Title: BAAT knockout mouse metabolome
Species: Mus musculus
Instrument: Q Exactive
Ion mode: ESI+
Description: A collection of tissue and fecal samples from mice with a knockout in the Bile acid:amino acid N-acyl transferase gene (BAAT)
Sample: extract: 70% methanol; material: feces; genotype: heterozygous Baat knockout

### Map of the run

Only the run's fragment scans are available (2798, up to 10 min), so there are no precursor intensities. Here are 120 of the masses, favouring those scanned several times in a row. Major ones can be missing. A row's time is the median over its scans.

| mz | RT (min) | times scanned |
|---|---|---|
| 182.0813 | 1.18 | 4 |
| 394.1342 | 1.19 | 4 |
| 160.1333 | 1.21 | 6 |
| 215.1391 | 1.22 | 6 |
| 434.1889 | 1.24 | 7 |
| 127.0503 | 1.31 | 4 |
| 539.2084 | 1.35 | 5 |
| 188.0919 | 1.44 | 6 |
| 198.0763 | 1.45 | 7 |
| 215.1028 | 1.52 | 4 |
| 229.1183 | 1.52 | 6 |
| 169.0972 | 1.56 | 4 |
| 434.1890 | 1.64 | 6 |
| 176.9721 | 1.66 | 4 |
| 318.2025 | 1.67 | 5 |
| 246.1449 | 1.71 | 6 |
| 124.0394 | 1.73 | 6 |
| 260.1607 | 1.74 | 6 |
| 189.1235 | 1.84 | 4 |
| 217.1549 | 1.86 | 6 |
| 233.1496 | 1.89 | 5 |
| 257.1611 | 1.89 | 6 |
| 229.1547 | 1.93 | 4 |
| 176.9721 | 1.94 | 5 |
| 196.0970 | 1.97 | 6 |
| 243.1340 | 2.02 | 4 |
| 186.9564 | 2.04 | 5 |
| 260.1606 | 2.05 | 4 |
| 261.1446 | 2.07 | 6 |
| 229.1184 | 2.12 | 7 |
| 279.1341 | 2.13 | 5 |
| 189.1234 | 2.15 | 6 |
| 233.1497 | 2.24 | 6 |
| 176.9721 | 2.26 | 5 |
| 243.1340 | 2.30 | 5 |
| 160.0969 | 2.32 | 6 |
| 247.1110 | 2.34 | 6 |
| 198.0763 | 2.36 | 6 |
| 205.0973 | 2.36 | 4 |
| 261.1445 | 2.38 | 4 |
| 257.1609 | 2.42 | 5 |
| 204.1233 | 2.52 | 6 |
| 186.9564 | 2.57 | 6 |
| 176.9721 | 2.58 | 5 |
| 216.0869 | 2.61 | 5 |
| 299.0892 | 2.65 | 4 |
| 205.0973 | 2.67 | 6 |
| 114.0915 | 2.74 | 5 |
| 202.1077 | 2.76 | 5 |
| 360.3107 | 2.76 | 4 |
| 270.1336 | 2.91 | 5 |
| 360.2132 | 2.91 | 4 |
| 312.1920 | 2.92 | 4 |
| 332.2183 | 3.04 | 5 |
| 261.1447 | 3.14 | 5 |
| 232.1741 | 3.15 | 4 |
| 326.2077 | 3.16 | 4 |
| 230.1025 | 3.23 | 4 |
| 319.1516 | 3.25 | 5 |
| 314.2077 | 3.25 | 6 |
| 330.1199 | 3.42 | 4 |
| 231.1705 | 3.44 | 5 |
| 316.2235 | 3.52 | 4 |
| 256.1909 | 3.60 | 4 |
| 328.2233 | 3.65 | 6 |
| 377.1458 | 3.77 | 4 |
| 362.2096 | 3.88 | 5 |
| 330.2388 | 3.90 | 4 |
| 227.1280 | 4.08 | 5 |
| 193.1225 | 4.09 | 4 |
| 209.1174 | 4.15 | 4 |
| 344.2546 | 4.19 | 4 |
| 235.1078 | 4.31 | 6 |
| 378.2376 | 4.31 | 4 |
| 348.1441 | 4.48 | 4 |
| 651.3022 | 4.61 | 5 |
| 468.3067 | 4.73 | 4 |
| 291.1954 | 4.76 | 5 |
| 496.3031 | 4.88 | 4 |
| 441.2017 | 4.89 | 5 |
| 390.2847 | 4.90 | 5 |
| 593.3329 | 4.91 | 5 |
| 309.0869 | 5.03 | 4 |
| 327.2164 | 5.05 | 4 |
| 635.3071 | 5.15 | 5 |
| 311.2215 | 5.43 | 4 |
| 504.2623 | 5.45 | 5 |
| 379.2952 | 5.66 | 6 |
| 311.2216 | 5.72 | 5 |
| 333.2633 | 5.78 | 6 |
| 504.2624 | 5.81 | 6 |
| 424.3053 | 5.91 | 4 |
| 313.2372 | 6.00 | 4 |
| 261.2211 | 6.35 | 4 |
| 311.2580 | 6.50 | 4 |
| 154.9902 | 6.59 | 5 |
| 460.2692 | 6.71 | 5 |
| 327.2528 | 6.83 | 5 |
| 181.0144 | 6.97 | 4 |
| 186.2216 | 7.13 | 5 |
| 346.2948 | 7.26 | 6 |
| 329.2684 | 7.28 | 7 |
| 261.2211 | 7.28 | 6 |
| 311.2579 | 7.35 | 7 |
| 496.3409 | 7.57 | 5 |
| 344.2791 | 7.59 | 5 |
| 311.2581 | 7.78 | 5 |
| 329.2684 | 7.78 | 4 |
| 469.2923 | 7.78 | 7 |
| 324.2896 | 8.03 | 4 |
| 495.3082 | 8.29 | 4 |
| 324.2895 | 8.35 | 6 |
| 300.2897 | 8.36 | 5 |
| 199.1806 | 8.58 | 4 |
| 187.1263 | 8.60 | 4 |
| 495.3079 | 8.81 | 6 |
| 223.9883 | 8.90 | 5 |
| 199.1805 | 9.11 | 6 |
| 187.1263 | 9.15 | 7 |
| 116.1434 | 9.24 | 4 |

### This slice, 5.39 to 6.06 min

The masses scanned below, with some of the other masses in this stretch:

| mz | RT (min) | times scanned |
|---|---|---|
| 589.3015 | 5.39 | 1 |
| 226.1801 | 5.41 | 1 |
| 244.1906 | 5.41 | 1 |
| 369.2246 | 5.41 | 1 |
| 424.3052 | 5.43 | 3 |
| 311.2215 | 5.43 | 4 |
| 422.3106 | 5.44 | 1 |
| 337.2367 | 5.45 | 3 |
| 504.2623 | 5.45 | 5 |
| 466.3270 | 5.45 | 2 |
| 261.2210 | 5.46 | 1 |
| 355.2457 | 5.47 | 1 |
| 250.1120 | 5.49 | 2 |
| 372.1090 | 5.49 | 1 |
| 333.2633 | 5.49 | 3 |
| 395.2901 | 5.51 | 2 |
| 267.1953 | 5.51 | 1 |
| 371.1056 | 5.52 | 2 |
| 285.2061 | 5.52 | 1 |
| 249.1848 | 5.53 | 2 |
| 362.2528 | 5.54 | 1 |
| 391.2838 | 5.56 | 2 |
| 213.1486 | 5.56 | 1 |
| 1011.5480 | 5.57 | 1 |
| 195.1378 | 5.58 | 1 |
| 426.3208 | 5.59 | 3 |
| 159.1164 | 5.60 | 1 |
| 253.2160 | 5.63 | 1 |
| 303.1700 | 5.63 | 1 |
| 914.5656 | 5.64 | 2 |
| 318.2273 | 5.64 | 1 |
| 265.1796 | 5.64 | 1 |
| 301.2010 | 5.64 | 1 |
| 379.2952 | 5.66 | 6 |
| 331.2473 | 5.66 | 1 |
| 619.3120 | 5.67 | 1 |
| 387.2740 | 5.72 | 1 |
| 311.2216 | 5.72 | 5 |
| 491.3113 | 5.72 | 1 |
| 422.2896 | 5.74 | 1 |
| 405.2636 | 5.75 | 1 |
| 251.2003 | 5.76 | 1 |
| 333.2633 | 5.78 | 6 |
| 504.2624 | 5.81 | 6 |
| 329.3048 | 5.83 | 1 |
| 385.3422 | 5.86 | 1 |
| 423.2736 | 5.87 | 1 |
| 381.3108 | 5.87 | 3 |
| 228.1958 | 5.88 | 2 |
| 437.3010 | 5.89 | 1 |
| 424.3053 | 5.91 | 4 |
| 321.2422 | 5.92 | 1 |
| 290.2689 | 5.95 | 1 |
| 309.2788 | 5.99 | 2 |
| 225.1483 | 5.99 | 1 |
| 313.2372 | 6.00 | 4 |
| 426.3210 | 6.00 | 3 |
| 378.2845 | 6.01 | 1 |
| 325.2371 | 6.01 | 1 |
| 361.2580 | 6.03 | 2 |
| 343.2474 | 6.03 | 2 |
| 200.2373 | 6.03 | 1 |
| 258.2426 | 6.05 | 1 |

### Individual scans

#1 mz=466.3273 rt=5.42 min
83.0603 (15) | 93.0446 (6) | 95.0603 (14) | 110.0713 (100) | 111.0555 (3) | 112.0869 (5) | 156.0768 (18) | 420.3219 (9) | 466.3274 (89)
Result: Fragments: 156.0768 C6H10N3O2+, 110.0713 C5H8N3+, 83.0603 C4H7N2+. The ion is C25H44N3O5+.

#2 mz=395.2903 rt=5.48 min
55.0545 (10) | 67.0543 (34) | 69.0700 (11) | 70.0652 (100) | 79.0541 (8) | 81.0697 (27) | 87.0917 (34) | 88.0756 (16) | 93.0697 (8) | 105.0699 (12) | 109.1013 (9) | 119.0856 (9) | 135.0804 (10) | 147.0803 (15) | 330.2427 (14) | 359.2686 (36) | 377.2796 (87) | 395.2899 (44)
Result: Peaks explained: 377.2796 C22H37N2O3+, 359.2686 C22H35N2O2+, 87.0917 C4H11N2+, 70.0652 C4H8N+. C22H39N2O4+; most likely C22H38N2O4 as [M+H]+. No structure assigned.

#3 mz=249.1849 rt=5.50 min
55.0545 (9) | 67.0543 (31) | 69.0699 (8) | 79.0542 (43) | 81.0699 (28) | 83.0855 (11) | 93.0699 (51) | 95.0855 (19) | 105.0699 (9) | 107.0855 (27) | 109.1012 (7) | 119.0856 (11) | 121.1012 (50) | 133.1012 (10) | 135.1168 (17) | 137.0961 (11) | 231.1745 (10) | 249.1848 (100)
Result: The ion is C16H25O2+.

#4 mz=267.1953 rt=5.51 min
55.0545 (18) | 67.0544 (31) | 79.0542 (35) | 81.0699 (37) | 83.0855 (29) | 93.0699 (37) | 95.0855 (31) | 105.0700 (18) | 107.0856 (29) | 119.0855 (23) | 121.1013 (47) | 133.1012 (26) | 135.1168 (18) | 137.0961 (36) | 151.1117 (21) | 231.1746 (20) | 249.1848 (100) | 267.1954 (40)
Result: Fragments: 249.1848 C16H25O2+, 121.1013 C9H13+, 93.0699 C7H9+, 81.0699 C6H9+. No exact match. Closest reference: FA 18:2;O3 ([M+H-2H2O]+ 293.2111), shifted by -26.0157 (-C2H2). That gives C16H27O3+. The scaffold is a hypothesis.

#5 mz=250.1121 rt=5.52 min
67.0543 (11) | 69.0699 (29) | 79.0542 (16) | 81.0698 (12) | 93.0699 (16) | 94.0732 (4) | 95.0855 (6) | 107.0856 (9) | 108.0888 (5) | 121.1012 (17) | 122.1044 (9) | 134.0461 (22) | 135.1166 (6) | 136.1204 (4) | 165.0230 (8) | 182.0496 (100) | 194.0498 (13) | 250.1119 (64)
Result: Assigned product ions: 182.0496 C6H8N5S+, 134.0461 C5H4N5+, 79.0542 C6H7+, 69.0699 C5H9+. The ion is C11H16N5S+.

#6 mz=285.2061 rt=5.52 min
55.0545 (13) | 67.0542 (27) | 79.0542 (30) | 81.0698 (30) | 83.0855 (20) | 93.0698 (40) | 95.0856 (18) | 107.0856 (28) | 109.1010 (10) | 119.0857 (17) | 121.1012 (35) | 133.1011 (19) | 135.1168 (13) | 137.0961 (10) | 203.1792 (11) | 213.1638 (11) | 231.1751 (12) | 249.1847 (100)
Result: Assigned ions: 249.1847 C16H25O2+, 121.1012 C9H13+, 93.0698 C7H9+. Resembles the [M+H-H2O]+ spectrum of FA 18:2;O3 (m/z 311.2217); the precursor differs by -C2H2. Ion formula C16H29O4+. The scaffold is a hypothesis.

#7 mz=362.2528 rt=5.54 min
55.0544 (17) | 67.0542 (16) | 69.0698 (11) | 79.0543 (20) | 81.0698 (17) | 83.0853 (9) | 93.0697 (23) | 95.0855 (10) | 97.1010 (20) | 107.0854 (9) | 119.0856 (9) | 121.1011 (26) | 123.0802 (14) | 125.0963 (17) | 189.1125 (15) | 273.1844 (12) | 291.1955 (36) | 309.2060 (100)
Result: Assigned product ions: 309.2060 C18H29O4+, 291.1955 C18H27O3+, 121.1011 C9H13+, 97.1010 C7H13+, 93.0697 C7H9+, 79.0543 C6H7+. C18H36NO6+; most likely C18H32O6 as [M+NH4]+. No structure assigned.

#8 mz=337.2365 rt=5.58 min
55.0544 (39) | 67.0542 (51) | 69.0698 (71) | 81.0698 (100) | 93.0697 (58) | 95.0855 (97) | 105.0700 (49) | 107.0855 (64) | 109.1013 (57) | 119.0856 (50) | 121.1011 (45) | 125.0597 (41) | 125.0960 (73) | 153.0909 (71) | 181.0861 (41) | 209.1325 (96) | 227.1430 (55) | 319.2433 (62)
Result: Assigned product ions: 125.0960 C8H13O+, 95.0855 C7H11+, 81.0698 C6H9+, 69.0698 C5H9+. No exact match. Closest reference: FA 18:3;O2 ([M+H-H2O]+ 293.2111), shifted by +44.0262 (+C2H4O). That gives C20H33O4+. The link is tentative.

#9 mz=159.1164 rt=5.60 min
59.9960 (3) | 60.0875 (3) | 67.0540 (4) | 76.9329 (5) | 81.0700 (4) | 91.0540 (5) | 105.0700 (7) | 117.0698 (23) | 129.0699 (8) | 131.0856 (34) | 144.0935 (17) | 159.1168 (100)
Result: Fragment formulas: 131.0856 C10H11+, 129.0699 C10H9+, 117.0698 C9H9+, 105.0700 C8H9+. The ion is C12H15+.

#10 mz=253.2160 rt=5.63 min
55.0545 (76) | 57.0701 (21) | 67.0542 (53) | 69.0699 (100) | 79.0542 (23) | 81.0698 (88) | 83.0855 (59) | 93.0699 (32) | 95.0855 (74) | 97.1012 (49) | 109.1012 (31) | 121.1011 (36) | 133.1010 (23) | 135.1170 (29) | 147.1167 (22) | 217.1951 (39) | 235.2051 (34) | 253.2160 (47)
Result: Peaks explained: 81.0698 C6H9+, 69.0699 C5H9+, 55.0545 C4H7+. The ion is C16H29O2+. Class: Fatty Acyls.

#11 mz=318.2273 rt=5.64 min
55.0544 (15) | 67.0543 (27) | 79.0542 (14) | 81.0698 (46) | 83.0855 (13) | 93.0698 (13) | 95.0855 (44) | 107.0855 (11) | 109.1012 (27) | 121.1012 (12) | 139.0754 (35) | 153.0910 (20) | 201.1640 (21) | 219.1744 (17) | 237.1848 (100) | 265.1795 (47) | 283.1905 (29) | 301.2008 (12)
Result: Assigned ions: 265.1795 C16H25O3+, 237.1848 C15H25O2+, 95.0855 C7H11+, 81.0698 C6H9+. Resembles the [M+NH4]+ spectrum of Nephrosteranic acid (CCCCCCCCCCCC1OC(=O)C(C)C1C(=O)O, m/z 316.2482); the precursor differs by +O -CH2. So [M+NH4]+ of C16H28O5. Treat the relationship as a lead only.

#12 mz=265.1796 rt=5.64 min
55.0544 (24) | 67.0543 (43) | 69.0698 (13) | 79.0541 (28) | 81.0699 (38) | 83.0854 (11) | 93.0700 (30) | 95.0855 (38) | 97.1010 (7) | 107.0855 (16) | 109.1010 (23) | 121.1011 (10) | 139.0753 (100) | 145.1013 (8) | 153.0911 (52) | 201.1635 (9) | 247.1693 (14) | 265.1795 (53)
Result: Appears at about the same time as scan 11, and together they fit one molecule, C16H28O5, as [M+NH4]+ there and [M+H-2H2O]+ here. So this ion is probably C16H25O3+.

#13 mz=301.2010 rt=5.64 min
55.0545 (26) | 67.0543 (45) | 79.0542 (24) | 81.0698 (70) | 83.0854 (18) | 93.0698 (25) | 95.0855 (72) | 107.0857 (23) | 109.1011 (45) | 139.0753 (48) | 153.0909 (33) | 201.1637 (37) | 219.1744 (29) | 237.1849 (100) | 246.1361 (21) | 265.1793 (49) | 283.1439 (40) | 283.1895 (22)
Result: Elutes with scan 11, and together they fit one molecule, C16H28O5, as [M+NH4]+ there and [M+H]+ here. That would make the ion C16H29O5+.

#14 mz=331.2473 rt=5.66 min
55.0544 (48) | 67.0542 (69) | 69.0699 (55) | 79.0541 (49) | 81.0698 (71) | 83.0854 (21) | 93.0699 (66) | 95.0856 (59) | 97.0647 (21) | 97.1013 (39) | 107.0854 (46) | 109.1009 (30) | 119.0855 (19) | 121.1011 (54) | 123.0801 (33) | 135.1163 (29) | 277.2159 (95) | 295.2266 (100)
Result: Peaks explained: 295.2266 C18H31O3+, 277.2159 C18H29O2+, 81.0698 C6H9+. C18H35O5+; most likely C18H34O5 as [M+H]+. No structure assigned.

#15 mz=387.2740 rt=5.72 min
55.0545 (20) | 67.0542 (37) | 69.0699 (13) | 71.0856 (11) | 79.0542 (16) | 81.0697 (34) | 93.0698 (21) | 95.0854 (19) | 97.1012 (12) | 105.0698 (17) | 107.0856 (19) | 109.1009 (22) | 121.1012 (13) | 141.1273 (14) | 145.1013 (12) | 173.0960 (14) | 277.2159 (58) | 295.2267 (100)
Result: Fragments: 295.2267 C18H31O3+, 277.2159 C18H29O2+. C21H39O6+; most likely C21H38O6 as [M+H]+. No structure assigned.

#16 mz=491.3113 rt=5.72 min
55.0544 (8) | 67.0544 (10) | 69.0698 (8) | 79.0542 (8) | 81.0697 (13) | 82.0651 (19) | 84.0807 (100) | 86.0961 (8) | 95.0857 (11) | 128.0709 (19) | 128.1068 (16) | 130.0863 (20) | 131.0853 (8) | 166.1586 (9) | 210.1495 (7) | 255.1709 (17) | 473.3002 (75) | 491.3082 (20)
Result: Assigned product ions: 473.3002 C27H41N2O5+, 84.0807 C5H10N+. The ion is C27H43N2O6+.

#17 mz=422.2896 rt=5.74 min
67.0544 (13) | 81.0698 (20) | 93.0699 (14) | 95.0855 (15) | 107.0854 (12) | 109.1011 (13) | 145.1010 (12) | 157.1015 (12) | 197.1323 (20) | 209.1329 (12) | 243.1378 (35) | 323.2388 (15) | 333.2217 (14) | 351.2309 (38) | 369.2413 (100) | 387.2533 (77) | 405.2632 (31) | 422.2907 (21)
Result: Losses from the precursor: NH3 to 405.2632, H2O + NH3 to 387.2533. Fragments: 405.2632 C24H37O5+, 387.2533 C24H35O4+, 369.2413 C24H33O3+, 351.2309 C24H31O2+, 197.1323 C15H17+, 81.0698 C6H9+. [M+NH4]+ of C24H36O5; a weak lead is 3a-7,12-diketo-cholanic-acid, CC(CCC(=O)O)C1CCC2C3C(=O)CC4CC(O)CCC4(C)C3CC(=O)C12C or something close to it. Class: Steroids and steroid derivatives.
Candidates for C24H36O5 [M+NH4]+, with the chance of each:
3a-7,12-diketo-cholanic-acid, CC(CCC(=O)O)C1CCC2C3C(=O)CC4CC(O)CCC4(C)C3CC(=O)C12C 0.46
something else 0.54

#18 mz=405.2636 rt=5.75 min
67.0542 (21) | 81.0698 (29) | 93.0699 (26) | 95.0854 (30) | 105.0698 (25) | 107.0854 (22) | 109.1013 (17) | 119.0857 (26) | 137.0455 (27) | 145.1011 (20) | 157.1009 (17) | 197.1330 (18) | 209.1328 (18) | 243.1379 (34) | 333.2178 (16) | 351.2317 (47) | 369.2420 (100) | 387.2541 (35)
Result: Elutes with scan 17, and the two masses fit one molecule, C24H36O5, as [M+NH4]+ there and [M+H]+ here. So this ion is probably C24H37O5+.

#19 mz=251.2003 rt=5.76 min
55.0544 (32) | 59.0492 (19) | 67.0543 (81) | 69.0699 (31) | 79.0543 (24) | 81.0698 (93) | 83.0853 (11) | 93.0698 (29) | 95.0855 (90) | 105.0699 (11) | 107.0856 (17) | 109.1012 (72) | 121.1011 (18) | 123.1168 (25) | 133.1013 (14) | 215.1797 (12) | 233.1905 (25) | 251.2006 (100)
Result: Fragment formulas: 95.0855 C7H11+, 81.0698 C6H9+, 67.0543 C5H7+. The ion is C16H27O2+. Class: Fatty Acyls.

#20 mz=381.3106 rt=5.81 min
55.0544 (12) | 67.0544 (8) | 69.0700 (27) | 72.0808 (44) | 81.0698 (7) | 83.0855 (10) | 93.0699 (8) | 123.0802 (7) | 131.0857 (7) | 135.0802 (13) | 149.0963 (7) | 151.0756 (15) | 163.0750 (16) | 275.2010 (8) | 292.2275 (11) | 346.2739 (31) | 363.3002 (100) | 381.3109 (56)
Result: Fragments: 363.3002 C22H39N2O2+, 72.0808 C4H10N+. Best ion formula, uncertain: C22H41N2O3+.

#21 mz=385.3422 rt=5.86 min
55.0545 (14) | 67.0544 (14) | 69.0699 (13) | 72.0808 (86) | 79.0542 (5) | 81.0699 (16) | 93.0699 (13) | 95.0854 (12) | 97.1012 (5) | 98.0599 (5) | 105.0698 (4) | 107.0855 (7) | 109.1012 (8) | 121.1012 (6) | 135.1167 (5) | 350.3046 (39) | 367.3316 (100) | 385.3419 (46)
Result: Peaks explained: 367.3316 C22H43N2O2+, 72.0808 C4H10N+. C22H45N2O3+; most likely C22H44N2O3 as [M+H]+. No structure assigned. Class: Fatty Acyls.

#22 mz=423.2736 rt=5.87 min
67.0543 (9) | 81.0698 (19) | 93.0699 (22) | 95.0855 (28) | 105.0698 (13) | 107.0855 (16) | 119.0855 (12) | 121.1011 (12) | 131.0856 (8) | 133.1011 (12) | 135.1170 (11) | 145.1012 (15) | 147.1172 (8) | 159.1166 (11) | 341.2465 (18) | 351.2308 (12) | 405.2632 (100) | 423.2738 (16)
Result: Assigned product ions: 405.2632 C24H37O5+, 95.0855 C7H11+. C24H39O6+; most likely C24H38O6 as [M+H]+. No structure assigned.

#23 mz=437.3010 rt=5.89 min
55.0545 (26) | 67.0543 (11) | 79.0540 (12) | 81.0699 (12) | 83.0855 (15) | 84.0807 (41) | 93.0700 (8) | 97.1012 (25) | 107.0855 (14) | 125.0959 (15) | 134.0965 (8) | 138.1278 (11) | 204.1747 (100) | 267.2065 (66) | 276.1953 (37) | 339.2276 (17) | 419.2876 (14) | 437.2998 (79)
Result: Assigned ions: 267.2065 C15H27N2O2+, 204.1747 C14H22N+, 84.0807 C5H10N+. C24H41N2O5+; most likely C24H40N2O5 as [M+H]+. No structure assigned.

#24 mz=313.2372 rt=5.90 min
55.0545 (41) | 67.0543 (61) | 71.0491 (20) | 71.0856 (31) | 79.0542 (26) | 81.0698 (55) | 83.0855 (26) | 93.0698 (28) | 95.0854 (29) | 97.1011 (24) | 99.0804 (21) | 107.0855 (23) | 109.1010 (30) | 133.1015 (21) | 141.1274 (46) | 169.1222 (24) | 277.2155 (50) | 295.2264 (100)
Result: Assigned product ions: 295.2264 C18H31O3+, 277.2155 C18H29O2+, 81.0698 C6H9+, 71.0856 C5H11+, 67.0543 C5H7+, 55.0545 C4H7+. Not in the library, but it fragments like FA 18:2;O offset by +15.9949 = +O. Ion C18H33O4+, neutral C18H32O4. Suggests an extra oxygen (hydroxylated or oxidized form). Treat the relationship as a lead only.

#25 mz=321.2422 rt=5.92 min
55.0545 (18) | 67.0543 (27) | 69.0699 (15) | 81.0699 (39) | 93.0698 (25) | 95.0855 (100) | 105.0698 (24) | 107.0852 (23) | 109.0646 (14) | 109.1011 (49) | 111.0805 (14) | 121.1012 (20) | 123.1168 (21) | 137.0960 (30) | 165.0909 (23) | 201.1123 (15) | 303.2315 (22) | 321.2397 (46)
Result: Assigned product ions: 109.1011 C8H13+, 95.0855 C7H11+, 81.0699 C6H9+. The ion is C20H33O3+.

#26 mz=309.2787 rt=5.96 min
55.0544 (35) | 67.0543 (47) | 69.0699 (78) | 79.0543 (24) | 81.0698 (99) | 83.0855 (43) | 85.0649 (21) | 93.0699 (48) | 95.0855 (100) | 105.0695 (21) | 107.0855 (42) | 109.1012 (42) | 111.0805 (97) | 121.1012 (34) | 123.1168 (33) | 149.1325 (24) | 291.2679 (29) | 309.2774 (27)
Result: Fragments: 111.0805 C7H11O+, 95.0855 C7H11+, 81.0698 C6H9+. The ion is C20H37O2+. Class: Fatty Acyls.

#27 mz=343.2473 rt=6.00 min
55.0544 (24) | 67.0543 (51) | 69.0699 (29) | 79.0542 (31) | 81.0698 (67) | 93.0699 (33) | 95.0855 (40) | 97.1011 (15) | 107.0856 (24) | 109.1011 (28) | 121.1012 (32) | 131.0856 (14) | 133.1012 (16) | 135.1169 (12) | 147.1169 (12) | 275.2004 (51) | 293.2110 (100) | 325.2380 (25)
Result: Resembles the [M+H]+ spectrum of methyl (2E,6E,10R)-10,11-dihydroxy-3,7,11-trimethyldodeca-2,6-dienoate (COC(=O)C=C(C)CCC=C(C)CCC(O)C(C)(C)O, m/z 285.2060); the precursor differs by +C3H6O. That gives C19H34O5 ([M+H]+). Treat the relationship as a lead only.

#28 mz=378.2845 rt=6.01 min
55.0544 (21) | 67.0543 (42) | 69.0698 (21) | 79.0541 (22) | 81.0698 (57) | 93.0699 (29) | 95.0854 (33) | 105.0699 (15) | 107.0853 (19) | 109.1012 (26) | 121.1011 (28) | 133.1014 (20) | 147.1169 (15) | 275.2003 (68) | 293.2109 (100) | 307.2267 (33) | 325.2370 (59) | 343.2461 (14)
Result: Peaks explained: 325.2370 C19H33O4+, 293.2109 C18H29O3+, 275.2003 C18H27O2+, 81.0698 C6H9+. C19H40NO6+; most likely C19H36O6 as [M+NH4]+. No structure assigned. Class: Fatty Acyls.

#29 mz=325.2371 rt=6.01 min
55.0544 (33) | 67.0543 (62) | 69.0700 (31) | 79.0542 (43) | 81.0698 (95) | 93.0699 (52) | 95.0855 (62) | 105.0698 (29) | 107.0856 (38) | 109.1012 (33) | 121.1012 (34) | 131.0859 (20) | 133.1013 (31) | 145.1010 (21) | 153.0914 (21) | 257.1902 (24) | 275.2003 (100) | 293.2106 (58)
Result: Appears at about the same time as scan 27, and together they fit one molecule, C19H34O5, as [M+H]+ there and [M+H-H2O]+ here. That would make the ion C19H33O4+.

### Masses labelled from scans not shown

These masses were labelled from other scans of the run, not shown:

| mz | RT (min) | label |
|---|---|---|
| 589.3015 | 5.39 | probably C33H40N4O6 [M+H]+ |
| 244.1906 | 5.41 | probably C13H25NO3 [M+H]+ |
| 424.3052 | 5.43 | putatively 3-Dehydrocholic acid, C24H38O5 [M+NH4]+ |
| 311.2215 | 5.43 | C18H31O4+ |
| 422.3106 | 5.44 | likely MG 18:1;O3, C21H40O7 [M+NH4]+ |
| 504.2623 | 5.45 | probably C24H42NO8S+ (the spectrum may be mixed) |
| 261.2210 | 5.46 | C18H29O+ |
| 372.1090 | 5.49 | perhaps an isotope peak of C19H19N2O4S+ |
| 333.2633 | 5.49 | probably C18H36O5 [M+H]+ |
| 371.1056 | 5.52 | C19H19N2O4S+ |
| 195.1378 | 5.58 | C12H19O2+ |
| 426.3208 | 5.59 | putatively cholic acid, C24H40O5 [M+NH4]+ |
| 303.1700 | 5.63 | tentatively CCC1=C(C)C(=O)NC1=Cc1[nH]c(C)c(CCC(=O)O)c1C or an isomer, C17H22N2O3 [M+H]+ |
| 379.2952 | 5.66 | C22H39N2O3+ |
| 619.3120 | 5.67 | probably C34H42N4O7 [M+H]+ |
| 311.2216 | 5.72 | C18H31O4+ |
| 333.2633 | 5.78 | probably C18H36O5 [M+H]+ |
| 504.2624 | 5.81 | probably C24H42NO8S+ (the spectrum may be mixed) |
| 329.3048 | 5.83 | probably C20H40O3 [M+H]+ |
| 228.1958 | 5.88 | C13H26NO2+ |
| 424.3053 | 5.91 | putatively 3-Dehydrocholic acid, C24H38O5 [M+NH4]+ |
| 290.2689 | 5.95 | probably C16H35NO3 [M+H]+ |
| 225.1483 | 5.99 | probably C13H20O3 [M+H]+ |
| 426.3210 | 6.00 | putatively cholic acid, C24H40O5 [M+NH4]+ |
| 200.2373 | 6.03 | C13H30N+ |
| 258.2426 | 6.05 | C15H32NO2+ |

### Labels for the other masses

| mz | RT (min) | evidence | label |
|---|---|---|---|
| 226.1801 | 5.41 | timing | probably [M+H-H2O]+ of the molecule that gives 244.1906 (C13H25NO3) |
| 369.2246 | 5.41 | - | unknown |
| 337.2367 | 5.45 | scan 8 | C20H33O4+ |
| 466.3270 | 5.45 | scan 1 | C25H44N3O5+ |
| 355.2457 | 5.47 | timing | probably [M+Na]+ of the molecule that gives 333.2633 (C18H36O5) |
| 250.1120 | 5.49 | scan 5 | C11H16N5S+ |
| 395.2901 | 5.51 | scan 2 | probably C22H38N2O4 [M+H]+ |
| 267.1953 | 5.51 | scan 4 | C16H27O3+ |
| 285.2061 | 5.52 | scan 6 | C16H29O4+ |
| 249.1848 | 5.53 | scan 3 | C16H25O2+ |
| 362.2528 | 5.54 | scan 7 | probably C18H32O6 [M+NH4]+ |
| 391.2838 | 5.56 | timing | probably [M+H-H2O]+ of the molecule that gives 426.3208 (putatively cholic acid) |
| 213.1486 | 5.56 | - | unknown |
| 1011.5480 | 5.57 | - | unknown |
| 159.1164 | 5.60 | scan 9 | C12H15+ |
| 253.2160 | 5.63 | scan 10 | C16H29O2+ |
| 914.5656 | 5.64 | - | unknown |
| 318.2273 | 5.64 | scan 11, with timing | probably [M+NH4]+ of the molecule that gives 301.2010 (C16H28O5) |
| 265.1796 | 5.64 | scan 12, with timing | probably [M+H-2H2O]+ of the molecule that gives 301.2010 (C16H28O5) |
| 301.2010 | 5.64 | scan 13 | probably C16H28O5 [M+H]+ |
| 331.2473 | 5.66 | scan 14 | probably C18H34O5 [M+H]+ |
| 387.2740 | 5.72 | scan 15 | probably C21H38O6 [M+H]+ |
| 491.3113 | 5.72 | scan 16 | C27H43N2O6+ |
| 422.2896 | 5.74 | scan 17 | tentatively 3a-7,12-diketo-cholanic-acid or an isomer, C24H36O5 [M+NH4]+ |
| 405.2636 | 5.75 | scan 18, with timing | probably [M+H]+ of the molecule that gives 422.2896 (tentatively 3a-7,12-diketo-cholanic-acid or an isomer) |
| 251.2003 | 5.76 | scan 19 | C16H27O2+ |
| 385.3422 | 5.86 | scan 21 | probably C22H44N2O3 [M+H]+ |
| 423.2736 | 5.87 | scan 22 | probably C24H38O6 [M+H]+ |
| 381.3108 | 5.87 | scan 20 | tentatively C22H41N2O3+ |
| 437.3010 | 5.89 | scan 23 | probably C24H40N2O5 [M+H]+ |
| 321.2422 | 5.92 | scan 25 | C20H33O3+ |
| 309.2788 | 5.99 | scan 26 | C20H37O2+ |
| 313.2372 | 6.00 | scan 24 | C18H33O4+ |
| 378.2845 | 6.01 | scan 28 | probably C19H36O6 [M+NH4]+ |
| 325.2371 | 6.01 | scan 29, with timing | probably [M+H-2H2O]+ of the molecule that gives 378.2845 (C19H36O6) |
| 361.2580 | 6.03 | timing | probably [M+H]+ of the molecule that gives 378.2845 (C19H36O6) |
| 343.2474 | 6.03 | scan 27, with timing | probably [M+H-H2O]+ of the molecule that gives 378.2845 (C19H36O6) |

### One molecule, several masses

- At 5.41 min, 2 masses probably come from one molecule, C13H25NO3: 244.1906 [M+H]+ and 226.1801 [M+H-H2O]+.
- At 5.49 min, 2 masses probably come from one molecule, C18H36O5: 333.2633 [M+H]+ and 355.2457 [M+Na]+.
- At 5.59 min, 2 masses probably come from one molecule, putatively cholic acid (C24H40O5): 426.3208 [M+NH4]+ and 391.2838 [M+H-H2O]+.
- At 5.64 min, 3 masses probably come from one molecule, C16H28O5: 301.2010 [M+H]+, 318.2273 [M+NH4]+ and 265.1796 [M+H-2H2O]+.
- At 5.74 min, 2 masses probably come from one molecule, tentatively 3a-7,12-diketo-cholanic-acid or an isomer (C24H36O5): 422.2896 [M+NH4]+ and 405.2636 [M+H]+.
- At 6.01 min, 4 masses probably come from one molecule, C19H36O6: 378.2845 [M+NH4]+, 361.2580 [M+H]+, 343.2474 [M+H-H2O]+ and 325.2371 [M+H-2H2O]+.